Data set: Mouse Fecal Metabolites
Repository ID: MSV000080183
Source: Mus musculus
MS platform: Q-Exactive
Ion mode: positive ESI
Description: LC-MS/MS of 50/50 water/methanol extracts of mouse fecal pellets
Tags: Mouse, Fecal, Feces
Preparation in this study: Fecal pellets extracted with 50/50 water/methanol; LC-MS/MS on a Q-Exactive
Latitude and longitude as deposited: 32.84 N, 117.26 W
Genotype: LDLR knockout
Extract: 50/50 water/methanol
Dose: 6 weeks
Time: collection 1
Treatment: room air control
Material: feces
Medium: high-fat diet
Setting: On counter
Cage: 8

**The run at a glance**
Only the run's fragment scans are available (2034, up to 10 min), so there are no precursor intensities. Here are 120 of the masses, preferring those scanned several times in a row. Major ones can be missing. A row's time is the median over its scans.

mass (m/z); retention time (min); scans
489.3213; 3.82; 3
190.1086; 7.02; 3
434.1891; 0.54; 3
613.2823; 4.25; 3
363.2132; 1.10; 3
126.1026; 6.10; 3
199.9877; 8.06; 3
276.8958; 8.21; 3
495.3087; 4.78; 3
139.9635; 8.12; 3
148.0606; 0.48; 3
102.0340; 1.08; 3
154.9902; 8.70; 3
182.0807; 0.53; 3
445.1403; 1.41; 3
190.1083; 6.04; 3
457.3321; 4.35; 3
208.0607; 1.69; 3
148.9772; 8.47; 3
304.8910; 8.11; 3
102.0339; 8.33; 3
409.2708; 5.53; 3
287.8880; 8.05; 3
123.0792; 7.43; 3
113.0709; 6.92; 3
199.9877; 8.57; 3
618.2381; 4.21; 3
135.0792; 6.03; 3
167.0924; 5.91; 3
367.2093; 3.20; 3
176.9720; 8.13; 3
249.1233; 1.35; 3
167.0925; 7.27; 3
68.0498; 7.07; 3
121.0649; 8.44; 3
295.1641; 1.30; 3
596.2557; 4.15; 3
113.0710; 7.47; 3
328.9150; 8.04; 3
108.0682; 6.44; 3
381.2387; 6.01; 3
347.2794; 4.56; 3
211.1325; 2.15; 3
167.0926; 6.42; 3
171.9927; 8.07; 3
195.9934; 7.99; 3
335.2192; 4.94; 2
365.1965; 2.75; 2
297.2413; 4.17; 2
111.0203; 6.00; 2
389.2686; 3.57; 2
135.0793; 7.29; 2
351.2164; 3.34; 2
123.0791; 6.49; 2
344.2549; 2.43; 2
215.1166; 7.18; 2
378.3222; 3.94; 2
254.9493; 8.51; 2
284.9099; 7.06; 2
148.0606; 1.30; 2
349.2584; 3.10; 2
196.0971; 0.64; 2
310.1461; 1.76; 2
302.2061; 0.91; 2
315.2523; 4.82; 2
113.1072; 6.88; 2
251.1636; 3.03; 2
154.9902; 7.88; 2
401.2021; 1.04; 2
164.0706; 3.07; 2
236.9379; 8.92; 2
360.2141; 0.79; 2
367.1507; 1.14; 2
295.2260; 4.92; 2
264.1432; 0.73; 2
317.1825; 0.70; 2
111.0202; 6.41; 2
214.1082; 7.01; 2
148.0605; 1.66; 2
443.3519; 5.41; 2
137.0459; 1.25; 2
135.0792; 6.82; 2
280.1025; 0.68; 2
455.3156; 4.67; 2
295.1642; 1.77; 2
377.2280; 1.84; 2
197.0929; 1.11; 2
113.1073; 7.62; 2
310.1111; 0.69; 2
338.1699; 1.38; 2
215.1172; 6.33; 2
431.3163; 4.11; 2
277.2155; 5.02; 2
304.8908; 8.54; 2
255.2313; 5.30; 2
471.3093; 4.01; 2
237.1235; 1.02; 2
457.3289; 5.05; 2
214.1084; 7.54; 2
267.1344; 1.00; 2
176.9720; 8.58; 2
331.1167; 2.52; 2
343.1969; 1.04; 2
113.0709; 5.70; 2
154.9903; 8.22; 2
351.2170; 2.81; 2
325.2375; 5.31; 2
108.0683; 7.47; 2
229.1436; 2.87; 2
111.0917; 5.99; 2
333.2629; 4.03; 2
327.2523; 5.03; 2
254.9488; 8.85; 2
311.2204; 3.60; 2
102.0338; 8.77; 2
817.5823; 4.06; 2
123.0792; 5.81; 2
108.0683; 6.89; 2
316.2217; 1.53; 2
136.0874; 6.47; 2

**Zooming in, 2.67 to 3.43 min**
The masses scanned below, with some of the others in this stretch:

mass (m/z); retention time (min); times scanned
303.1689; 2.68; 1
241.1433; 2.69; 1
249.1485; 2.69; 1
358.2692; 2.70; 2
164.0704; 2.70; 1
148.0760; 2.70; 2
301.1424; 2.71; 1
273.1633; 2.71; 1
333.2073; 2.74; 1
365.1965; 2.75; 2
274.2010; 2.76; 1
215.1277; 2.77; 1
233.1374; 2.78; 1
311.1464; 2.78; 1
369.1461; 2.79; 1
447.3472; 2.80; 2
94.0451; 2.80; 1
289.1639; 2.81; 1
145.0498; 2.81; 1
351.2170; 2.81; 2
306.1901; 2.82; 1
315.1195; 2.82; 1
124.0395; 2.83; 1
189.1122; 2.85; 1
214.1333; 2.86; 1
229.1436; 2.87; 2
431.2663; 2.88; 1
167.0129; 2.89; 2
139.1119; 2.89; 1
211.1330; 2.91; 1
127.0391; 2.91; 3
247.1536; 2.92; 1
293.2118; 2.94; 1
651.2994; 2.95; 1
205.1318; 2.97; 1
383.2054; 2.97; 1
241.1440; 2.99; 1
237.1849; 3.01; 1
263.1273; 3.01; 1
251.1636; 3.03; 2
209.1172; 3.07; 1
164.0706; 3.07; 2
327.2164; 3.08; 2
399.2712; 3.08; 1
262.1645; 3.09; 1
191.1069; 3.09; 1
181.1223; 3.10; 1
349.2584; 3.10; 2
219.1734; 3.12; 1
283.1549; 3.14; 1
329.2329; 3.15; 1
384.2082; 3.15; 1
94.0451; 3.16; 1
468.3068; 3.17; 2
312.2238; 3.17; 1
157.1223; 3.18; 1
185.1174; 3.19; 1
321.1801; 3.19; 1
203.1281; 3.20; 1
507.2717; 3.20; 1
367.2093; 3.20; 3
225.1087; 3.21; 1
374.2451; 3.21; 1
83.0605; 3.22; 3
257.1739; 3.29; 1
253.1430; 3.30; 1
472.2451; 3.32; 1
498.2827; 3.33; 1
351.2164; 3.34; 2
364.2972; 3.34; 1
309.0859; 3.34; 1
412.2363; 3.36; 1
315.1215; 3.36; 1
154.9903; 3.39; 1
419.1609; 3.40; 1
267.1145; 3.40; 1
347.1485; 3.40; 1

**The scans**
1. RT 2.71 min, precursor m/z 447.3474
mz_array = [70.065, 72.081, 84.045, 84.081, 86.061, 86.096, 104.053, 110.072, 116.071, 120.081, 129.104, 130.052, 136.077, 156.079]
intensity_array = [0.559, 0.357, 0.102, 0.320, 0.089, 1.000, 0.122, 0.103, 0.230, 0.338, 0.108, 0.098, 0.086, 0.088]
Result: Small ions: 129.104 C6H13N2O+, 120.081 C8H10N+, 116.071 C5H10NO2+, 86.096 C5H12N+, 86.061 C4H8NO+, 84.081 C5H10N+, 84.045 C4H6NO+, 72.081 C4H10N+, 70.065 C4H8N+.

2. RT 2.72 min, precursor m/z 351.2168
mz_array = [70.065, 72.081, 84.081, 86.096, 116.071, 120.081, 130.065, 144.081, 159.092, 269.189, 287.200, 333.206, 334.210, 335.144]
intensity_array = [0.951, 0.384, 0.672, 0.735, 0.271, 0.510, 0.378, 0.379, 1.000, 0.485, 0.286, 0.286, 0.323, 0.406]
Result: Neutral losses: H2O to 333.206, CH2O2 + H2O to 287.200. Small ions: 144.081 C10H10N+, 130.065 C9H8N+, 120.081 C8H10N+, 116.071 C5H10NO2+, 86.096 C5H12N+, 84.081 C5H10N+, 72.081 C4H10N+, 70.065 C4H8N+. Tentative formulas, best first: C21H27N4O+ 0.23.

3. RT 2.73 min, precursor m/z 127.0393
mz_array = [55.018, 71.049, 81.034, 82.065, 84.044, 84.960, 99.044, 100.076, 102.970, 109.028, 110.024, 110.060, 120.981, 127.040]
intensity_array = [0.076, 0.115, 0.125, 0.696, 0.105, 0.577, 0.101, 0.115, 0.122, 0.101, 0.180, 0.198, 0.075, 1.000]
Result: The ion is C6H7O3+.

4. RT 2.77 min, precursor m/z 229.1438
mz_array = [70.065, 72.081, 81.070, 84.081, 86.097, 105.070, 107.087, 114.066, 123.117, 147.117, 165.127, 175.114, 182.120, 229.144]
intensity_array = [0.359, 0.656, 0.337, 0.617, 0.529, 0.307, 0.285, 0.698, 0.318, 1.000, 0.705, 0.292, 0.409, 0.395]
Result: Neutral losses: CH2O2 + H2O to 165.127. Small ions: 123.117 C9H15+, 107.087 C8H11+, 86.097 C5H12N+, 84.081 C5H10N+, 81.070 C6H9+, 72.081 C4H10N+, 70.065 C4H8N+.

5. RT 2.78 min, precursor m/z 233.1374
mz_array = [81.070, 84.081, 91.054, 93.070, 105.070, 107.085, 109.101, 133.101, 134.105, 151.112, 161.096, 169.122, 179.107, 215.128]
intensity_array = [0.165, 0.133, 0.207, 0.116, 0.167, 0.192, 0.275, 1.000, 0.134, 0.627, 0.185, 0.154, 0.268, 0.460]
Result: Neutral losses: H2O to 215.128, 3 H2O to 179.107, CH2O2 + H2O to 169.122. Small ions: 133.101 C10H13+, 109.101 C8H13+, 107.085 C8H11+, 105.070 C8H9+, 93.070 C7H9+, 91.054 C7H7+, 84.081 C5H10N+, 81.070 C6H9+.

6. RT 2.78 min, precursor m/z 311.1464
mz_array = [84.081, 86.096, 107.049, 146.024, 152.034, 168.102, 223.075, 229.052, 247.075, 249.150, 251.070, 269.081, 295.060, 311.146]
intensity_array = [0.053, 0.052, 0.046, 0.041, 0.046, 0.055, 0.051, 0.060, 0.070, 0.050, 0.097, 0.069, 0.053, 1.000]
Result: Small ions: 86.096 C5H12N+, 84.081 C5H10N+.

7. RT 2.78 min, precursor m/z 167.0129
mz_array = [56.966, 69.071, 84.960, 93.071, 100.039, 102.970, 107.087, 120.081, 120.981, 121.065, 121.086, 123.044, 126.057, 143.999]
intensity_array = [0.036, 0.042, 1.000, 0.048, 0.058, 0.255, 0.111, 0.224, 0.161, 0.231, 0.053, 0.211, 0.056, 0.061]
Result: Probably not a sample metabolite as such: calcium adduct ion, CaC5H7N2O2+. This scan alone may not settle the call.

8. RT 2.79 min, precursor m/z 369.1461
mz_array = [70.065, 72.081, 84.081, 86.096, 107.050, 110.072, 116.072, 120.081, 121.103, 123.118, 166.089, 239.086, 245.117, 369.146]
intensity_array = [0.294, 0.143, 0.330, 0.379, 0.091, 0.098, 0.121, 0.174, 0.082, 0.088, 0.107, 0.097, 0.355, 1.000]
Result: Small ions: 123.118 C9H15+, 120.081 C8H10N+, 116.072 C5H10NO2+, 107.050 C7H7O+, 86.096 C5H12N+, 84.081 C5H10N+, 72.081 C4H10N+, 70.065 C4H8N+.

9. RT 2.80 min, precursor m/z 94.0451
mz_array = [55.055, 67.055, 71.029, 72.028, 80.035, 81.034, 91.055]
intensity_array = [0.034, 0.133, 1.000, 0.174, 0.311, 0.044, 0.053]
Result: Unknown.

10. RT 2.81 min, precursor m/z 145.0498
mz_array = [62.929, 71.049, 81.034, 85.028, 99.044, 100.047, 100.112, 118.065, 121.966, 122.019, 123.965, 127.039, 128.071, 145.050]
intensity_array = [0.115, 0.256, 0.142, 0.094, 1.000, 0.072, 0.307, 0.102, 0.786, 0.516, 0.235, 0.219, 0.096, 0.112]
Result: The ion is C6H9O4+. Some main peaks are unassigned, so the spectrum may be mixed.

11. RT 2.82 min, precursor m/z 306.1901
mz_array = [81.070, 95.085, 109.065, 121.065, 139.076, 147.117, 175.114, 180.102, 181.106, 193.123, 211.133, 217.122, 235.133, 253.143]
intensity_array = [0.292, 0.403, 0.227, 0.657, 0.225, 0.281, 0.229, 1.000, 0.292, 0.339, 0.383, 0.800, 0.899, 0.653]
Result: C14H28NO6+; most likely C14H24O6 as [M+NH4]+. No structure assigned.
Peaks:
  81.070: C6H9+
  95.085: C7H11+
  109.065: C7H9O+
  121.065: C8H9O+
  139.076: C8H11O2+
  147.117: C11H15+
  193.123: C12H17O2+
  211.133: C12H19O3+
  217.122: C14H17O2+
  235.133: C14H19O3+
  253.143: C14H21O4+ loss of 2 H2O + NH3
Possible structures for C14H24O6 [M+NH4]+ (probability):
  3,10-dihydroxy-4,9-dimethyldodec-6-enedioic acid, CC(CC=CCC(C)C(O)CC(=O)O)C(O)CC(=O)O, p=29%
  not listed, p=71%

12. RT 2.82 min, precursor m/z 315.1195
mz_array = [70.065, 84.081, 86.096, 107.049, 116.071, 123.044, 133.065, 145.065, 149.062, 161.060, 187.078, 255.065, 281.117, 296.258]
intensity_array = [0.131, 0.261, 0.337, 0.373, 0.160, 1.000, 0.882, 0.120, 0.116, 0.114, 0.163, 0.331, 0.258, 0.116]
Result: Small ions: 116.071 C5H10NO2+, 86.096 C5H12N+, 84.081 C5H10N+, 70.065 C4H8N+.

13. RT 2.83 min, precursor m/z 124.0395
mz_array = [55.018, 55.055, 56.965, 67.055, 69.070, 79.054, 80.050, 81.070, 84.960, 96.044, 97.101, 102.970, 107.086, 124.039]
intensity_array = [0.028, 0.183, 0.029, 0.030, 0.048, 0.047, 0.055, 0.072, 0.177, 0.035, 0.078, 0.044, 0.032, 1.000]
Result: Tentative composition C6H6NO2+.

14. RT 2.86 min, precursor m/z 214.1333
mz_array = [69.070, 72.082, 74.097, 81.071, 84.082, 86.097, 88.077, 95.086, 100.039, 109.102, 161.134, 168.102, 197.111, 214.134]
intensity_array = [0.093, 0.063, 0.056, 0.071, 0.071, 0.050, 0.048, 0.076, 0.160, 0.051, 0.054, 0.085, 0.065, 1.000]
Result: Tentative composition C13H16N3+.
Peaks:
  69.070: C5H9+
  72.082: C4H10N+
  81.071: C6H9+
  84.082: C5H10N+
  86.097: C5H12N+
  95.086: C7H11+
  109.102: C8H13+
  214.134: C13H16N3+ precursor

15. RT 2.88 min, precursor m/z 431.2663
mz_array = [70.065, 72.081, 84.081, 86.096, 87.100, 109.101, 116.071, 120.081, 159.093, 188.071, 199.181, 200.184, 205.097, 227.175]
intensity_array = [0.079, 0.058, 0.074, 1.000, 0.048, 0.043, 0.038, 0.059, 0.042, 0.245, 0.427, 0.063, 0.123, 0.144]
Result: C23H35N4O4+; most likely C23H34N4O4 as [M+H]+. No structure assigned. Likely class: Polypeptides.
Peaks:
  70.065: C4H8N+
  72.081: C4H10N+
  84.081: C5H10N+
  86.096: C5H12N+
  109.101: C8H13+
  120.081: C8H10N+
  188.071: C11H10NO2+
  199.181: C11H23N2O+
  205.097: C11H13N2O2+
  227.175: C12H23N2O2+
Possible structures for C23H34N4O4 [M+H]+ (probability):
  CC(C)CC(N)C(=O)NC(CC(C)C)C(=O)NC(Cc1c[nH]c2ccccc12)C(=O)O, p=17%
  CCC(C)C(N)C(=O)NC(CC(C)C)C(=O)NC(Cc1c[nH]c2ccccc12)C(=O)O, p=12%
  CCC(C)C(NC(=O)C(N)CC(C)C)C(=O)NC(Cc1c[nH]c2ccccc12)C(=O)O, p=10%
  CCC(C)C(N)C(=O)NC(C(=O)NC(Cc1c[nH]c2ccccc12)C(=O)O)C(C)CC, p=8%
  not listed, p=53%

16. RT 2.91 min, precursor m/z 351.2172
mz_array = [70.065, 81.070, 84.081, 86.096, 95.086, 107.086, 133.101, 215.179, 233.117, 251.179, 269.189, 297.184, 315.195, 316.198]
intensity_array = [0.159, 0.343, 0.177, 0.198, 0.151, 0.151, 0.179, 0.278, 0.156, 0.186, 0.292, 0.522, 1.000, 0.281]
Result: Neutral losses: 2 H2O to 315.195, 3 H2O to 297.184. Small ions: 133.101 C10H13+, 107.086 C8H11+, 95.086 C7H11+, 86.096 C5H12N+, 84.081 C5H10N+, 81.070 C6H9+, 70.065 C4H8N+.

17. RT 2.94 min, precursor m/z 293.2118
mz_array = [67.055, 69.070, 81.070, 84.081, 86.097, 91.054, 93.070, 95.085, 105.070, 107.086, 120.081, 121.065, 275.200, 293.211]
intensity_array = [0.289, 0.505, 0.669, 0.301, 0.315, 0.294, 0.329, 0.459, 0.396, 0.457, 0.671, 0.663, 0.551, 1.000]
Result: Neutral losses: H2O to 275.200. Small ions: 107.086 C8H11+, 105.070 C8H9+, 95.085 C7H11+, 93.070 C7H9+, 91.054 C7H7+, 86.097 C5H12N+, 84.081 C5H10N+, 81.070 C6H9+, 69.070 C5H9+, 67.055 C5H7+.

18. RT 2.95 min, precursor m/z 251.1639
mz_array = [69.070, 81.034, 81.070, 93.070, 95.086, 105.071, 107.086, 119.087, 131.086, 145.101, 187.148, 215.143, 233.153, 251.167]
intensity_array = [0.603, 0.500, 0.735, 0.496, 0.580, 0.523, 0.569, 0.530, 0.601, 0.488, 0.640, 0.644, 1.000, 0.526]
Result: Neutral losses: H2O to 233.153, 2 H2O to 215.143, CH2O2 + H2O to 187.148. Small ions: 145.101 C11H13+, 131.086 C10H11+, 107.086 C8H11+, 105.071 C8H9+, 95.086 C7H11+, 93.070 C7H9+, 81.070 C6H9+, 69.070 C5H9+.

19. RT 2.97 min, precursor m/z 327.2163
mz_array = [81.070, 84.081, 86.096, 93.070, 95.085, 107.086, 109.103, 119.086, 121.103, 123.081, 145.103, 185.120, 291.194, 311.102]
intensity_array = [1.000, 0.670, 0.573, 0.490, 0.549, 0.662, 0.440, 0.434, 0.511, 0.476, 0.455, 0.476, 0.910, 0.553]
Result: Neutral losses: 2 H2O to 291.194. Small ions: 119.086 C9H11+, 109.103 C8H13+, 107.086 C8H11+, 95.085 C7H11+, 93.070 C7H9+, 86.096 C5H12N+, 84.081 C5H10N+, 81.070 C6H9+.

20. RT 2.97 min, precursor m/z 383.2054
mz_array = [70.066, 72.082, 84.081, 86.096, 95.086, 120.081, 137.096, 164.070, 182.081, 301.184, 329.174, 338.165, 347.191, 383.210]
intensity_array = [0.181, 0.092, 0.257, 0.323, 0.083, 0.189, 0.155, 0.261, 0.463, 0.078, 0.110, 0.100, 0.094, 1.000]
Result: Neutral losses: 3 H2O to 329.174. Small ions: 120.081 C8H10N+, 95.086 C7H11+, 86.096 C5H12N+, 84.081 C5H10N+, 72.082 C4H10N+, 70.066 C4H8N+.

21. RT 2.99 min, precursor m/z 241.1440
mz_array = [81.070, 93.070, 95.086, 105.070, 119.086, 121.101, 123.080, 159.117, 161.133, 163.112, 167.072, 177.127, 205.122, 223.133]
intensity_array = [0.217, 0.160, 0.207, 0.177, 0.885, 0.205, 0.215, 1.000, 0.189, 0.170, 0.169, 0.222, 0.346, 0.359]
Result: Neutral losses: H2O to 223.133, 2 H2O to 205.122, CH2O2 + H2O to 177.127, C6H10O4 to 95.086. Small ions: 161.133 C12H17+, 121.101 C9H13+, 119.086 C9H11+, 105.070 C8H9+, 95.086 C7H11+, 93.070 C7H9+, 81.070 C6H9+.

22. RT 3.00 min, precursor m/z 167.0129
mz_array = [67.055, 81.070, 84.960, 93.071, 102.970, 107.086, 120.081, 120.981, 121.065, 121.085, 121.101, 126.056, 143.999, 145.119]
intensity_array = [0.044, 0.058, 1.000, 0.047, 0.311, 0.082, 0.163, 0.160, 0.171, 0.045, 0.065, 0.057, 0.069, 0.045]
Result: Probably not a sample metabolite as such: calcium adduct ion, CaC5H7N2O2+. This scan alone may not settle the call.

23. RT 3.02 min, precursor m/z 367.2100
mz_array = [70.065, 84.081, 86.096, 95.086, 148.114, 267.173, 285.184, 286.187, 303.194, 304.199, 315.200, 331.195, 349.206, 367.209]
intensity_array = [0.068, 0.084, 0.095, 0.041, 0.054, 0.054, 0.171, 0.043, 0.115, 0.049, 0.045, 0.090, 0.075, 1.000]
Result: Neutral losses: CH2O2 + H2O to 303.194. Small ions: 95.086 C7H11+, 86.096 C5H12N+, 84.081 C5H10N+, 70.065 C4H8N+.

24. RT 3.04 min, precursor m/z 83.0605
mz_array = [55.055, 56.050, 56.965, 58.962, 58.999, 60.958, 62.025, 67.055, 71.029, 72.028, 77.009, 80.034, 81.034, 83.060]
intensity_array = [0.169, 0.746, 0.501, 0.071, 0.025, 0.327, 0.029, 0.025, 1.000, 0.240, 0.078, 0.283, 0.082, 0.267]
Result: The ion is C4H7N2+. This scan alone may not settle the call. Some main peaks are unassigned, so the spectrum may be mixed.

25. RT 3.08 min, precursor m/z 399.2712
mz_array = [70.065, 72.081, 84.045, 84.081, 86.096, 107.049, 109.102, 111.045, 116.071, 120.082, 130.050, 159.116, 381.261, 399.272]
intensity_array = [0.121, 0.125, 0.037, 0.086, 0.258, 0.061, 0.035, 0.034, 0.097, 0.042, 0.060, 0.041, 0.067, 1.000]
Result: Neutral losses: H2O to 381.261. Small ions: 130.050 C5H8NO3+, 120.082 C8H10N+, 116.071 C5H10NO2+, 109.102 C8H13+, 86.096 C5H12N+, 84.081 C5H10N+, 84.045 C4H6NO+, 72.081 C4H10N+, 70.065 C4H8N+.

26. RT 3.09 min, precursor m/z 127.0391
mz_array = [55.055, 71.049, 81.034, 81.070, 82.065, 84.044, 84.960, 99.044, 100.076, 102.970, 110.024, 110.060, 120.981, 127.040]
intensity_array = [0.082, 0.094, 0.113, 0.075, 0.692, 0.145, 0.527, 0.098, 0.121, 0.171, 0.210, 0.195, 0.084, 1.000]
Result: Tentative composition C6H7O3+. Some main peaks are unassigned, so the spectrum may be mixed.

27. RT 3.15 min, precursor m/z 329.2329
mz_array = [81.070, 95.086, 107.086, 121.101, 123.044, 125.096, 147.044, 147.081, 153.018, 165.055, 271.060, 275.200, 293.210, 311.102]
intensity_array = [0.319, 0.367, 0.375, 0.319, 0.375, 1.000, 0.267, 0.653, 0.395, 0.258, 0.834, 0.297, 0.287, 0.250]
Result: Neutral losses: 2 H2O to 293.210, 3 H2O to 275.200. Small ions: 121.101 C9H13+, 107.086 C8H11+, 95.086 C7H11+, 81.070 C6H9+.

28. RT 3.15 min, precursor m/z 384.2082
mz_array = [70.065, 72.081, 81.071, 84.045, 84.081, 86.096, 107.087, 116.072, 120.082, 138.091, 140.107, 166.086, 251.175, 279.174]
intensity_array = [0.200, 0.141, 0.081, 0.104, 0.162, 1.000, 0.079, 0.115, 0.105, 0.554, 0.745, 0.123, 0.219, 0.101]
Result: Small ions: 116.072 C5H10NO2+, 107.087 C8H11+, 86.096 C5H12N+, 84.081 C5H10N+, 84.045 C4H6NO+, 81.071 C6H9+, 72.081 C4H10N+, 70.065 C4H8N+. Tentative formulas, best first: C22H27FN3O2+ 0.33.

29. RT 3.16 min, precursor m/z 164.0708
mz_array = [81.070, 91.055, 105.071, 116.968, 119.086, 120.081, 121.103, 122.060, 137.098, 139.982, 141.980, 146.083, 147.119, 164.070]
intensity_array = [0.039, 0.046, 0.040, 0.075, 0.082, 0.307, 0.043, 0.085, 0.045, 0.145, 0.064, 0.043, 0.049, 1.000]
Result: C9H10NO2+; most likely C9H9NO2 as [M+H]+. No structure assigned.

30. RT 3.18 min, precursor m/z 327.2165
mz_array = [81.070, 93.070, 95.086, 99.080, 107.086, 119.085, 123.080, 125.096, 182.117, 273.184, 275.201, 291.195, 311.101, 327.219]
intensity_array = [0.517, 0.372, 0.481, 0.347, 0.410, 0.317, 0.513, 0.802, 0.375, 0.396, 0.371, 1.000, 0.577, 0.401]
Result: Neutral losses: 2 H2O to 291.195, 3 H2O to 273.184. Small ions: 119.085 C9H11+, 107.086 C8H11+, 95.086 C7H11+, 93.070 C7H9+, 81.070 C6H9+.

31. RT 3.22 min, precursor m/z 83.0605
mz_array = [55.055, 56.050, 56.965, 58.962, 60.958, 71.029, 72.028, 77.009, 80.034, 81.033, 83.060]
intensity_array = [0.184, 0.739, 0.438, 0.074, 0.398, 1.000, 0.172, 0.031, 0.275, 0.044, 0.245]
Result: The ion is C4H7N2+. This scan alone may not settle the call. Some main peaks are unassigned, so the spectrum may be mixed.

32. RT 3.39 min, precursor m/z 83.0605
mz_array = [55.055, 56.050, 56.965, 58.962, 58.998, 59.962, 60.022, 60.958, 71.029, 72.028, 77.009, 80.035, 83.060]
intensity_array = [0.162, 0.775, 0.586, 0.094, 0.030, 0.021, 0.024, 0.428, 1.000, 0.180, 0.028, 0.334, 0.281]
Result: The ion is C4H7N2+. This scan alone may not settle the call. Some main peaks are unassigned, so the spectrum may be mixed.

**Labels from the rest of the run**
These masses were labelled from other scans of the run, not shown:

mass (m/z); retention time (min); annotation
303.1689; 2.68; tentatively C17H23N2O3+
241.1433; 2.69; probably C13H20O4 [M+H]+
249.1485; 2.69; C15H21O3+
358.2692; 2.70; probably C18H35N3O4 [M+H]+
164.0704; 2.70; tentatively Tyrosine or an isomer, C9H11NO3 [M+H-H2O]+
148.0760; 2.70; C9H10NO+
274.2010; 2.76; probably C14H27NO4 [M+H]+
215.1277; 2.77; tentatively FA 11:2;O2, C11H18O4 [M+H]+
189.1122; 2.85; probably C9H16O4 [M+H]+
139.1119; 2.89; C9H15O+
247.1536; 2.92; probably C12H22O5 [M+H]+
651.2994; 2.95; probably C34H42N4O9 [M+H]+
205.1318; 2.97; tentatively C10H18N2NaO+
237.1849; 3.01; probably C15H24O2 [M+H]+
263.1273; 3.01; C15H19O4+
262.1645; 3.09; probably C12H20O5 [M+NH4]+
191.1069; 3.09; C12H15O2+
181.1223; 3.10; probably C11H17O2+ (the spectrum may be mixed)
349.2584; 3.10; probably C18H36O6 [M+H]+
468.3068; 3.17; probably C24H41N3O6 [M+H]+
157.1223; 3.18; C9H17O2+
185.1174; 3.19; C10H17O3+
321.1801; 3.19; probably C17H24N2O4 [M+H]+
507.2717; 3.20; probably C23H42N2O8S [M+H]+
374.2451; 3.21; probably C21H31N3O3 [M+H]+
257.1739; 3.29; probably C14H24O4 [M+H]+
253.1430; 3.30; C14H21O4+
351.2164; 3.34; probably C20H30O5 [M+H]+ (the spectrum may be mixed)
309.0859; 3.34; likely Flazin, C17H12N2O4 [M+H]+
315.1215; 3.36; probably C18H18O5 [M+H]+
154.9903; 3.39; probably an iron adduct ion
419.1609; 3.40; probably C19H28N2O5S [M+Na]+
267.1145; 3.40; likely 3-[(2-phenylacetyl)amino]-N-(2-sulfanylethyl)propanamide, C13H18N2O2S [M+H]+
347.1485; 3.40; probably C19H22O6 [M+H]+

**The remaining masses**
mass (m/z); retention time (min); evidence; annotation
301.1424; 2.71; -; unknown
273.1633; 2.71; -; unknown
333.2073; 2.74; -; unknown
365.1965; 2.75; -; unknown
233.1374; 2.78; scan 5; unknown
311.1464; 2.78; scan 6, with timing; probably [M+Na]+ of the molecule that gives 306.1901 (C14H24O6)
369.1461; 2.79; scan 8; unknown
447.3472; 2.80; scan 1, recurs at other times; unknown (perhaps background, or a peak's tail)
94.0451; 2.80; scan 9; unknown
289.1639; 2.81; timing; probably [M+H]+ of the molecule that gives 306.1901 (C14H24O6)
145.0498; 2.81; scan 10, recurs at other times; probably C6H9O4+ (the spectrum may be mixed) (perhaps background, or a peak's tail)
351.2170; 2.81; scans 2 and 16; unknown
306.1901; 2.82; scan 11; probably C14H24O6 [M+NH4]+
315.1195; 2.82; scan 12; unknown
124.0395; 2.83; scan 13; tentatively C6H6NO2+
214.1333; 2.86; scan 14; tentatively C13H16N3+
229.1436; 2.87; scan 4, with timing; probably [M+H-H2O]+ of the molecule that gives 247.1536 (C12H22O5)
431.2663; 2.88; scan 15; probably C23H34N4O4 [M+H]+
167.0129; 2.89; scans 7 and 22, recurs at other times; probably a calcium adduct ion (perhaps background, or a peak's tail)
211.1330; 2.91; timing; probably [M+H-2H2O]+ of the molecule that gives 247.1536 (C12H22O5)
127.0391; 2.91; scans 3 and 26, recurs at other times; probably C6H7O3+ (perhaps background, or a peak's tail)
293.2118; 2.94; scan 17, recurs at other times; unknown (perhaps background, or a peak's tail)
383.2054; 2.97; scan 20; unknown
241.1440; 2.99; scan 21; unknown
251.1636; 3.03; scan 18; unknown
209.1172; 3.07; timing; probably [M+H-2H2O]+ of the molecule that gives 262.1645 (C12H20O5)
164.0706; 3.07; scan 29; probably C9H9NO2 [M+H]+
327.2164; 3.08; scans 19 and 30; unknown
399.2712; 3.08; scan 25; unknown
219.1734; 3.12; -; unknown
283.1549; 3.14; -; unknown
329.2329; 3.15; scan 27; unknown
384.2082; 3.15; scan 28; unknown
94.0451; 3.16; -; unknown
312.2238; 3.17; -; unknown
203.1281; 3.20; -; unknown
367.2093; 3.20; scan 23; unknown
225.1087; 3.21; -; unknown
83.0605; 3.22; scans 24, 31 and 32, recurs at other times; probably C4H7N2+ (the spectrum may be mixed) (perhaps background, or a peak's tail)
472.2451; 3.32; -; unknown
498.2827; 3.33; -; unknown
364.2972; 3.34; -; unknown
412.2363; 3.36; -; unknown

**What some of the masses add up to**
- At 2.82 min, 3 masses probably come from one molecule, C14H24O6: 306.1901 [M+NH4]+, 289.1639 [M+H]+ and 311.1464 [M+Na]+.
- At 2.92 min, 3 masses probably come from one molecule, C12H22O5: 247.1536 [M+H]+, 229.1436 [M+H-H2O]+ and 211.1330 [M+H-2H2O]+.
- At 3.09 min, 2 masses probably come from one molecule, C12H20O5: 262.1645 [M+NH4]+ and 209.1172 [M+H-2H2O]+.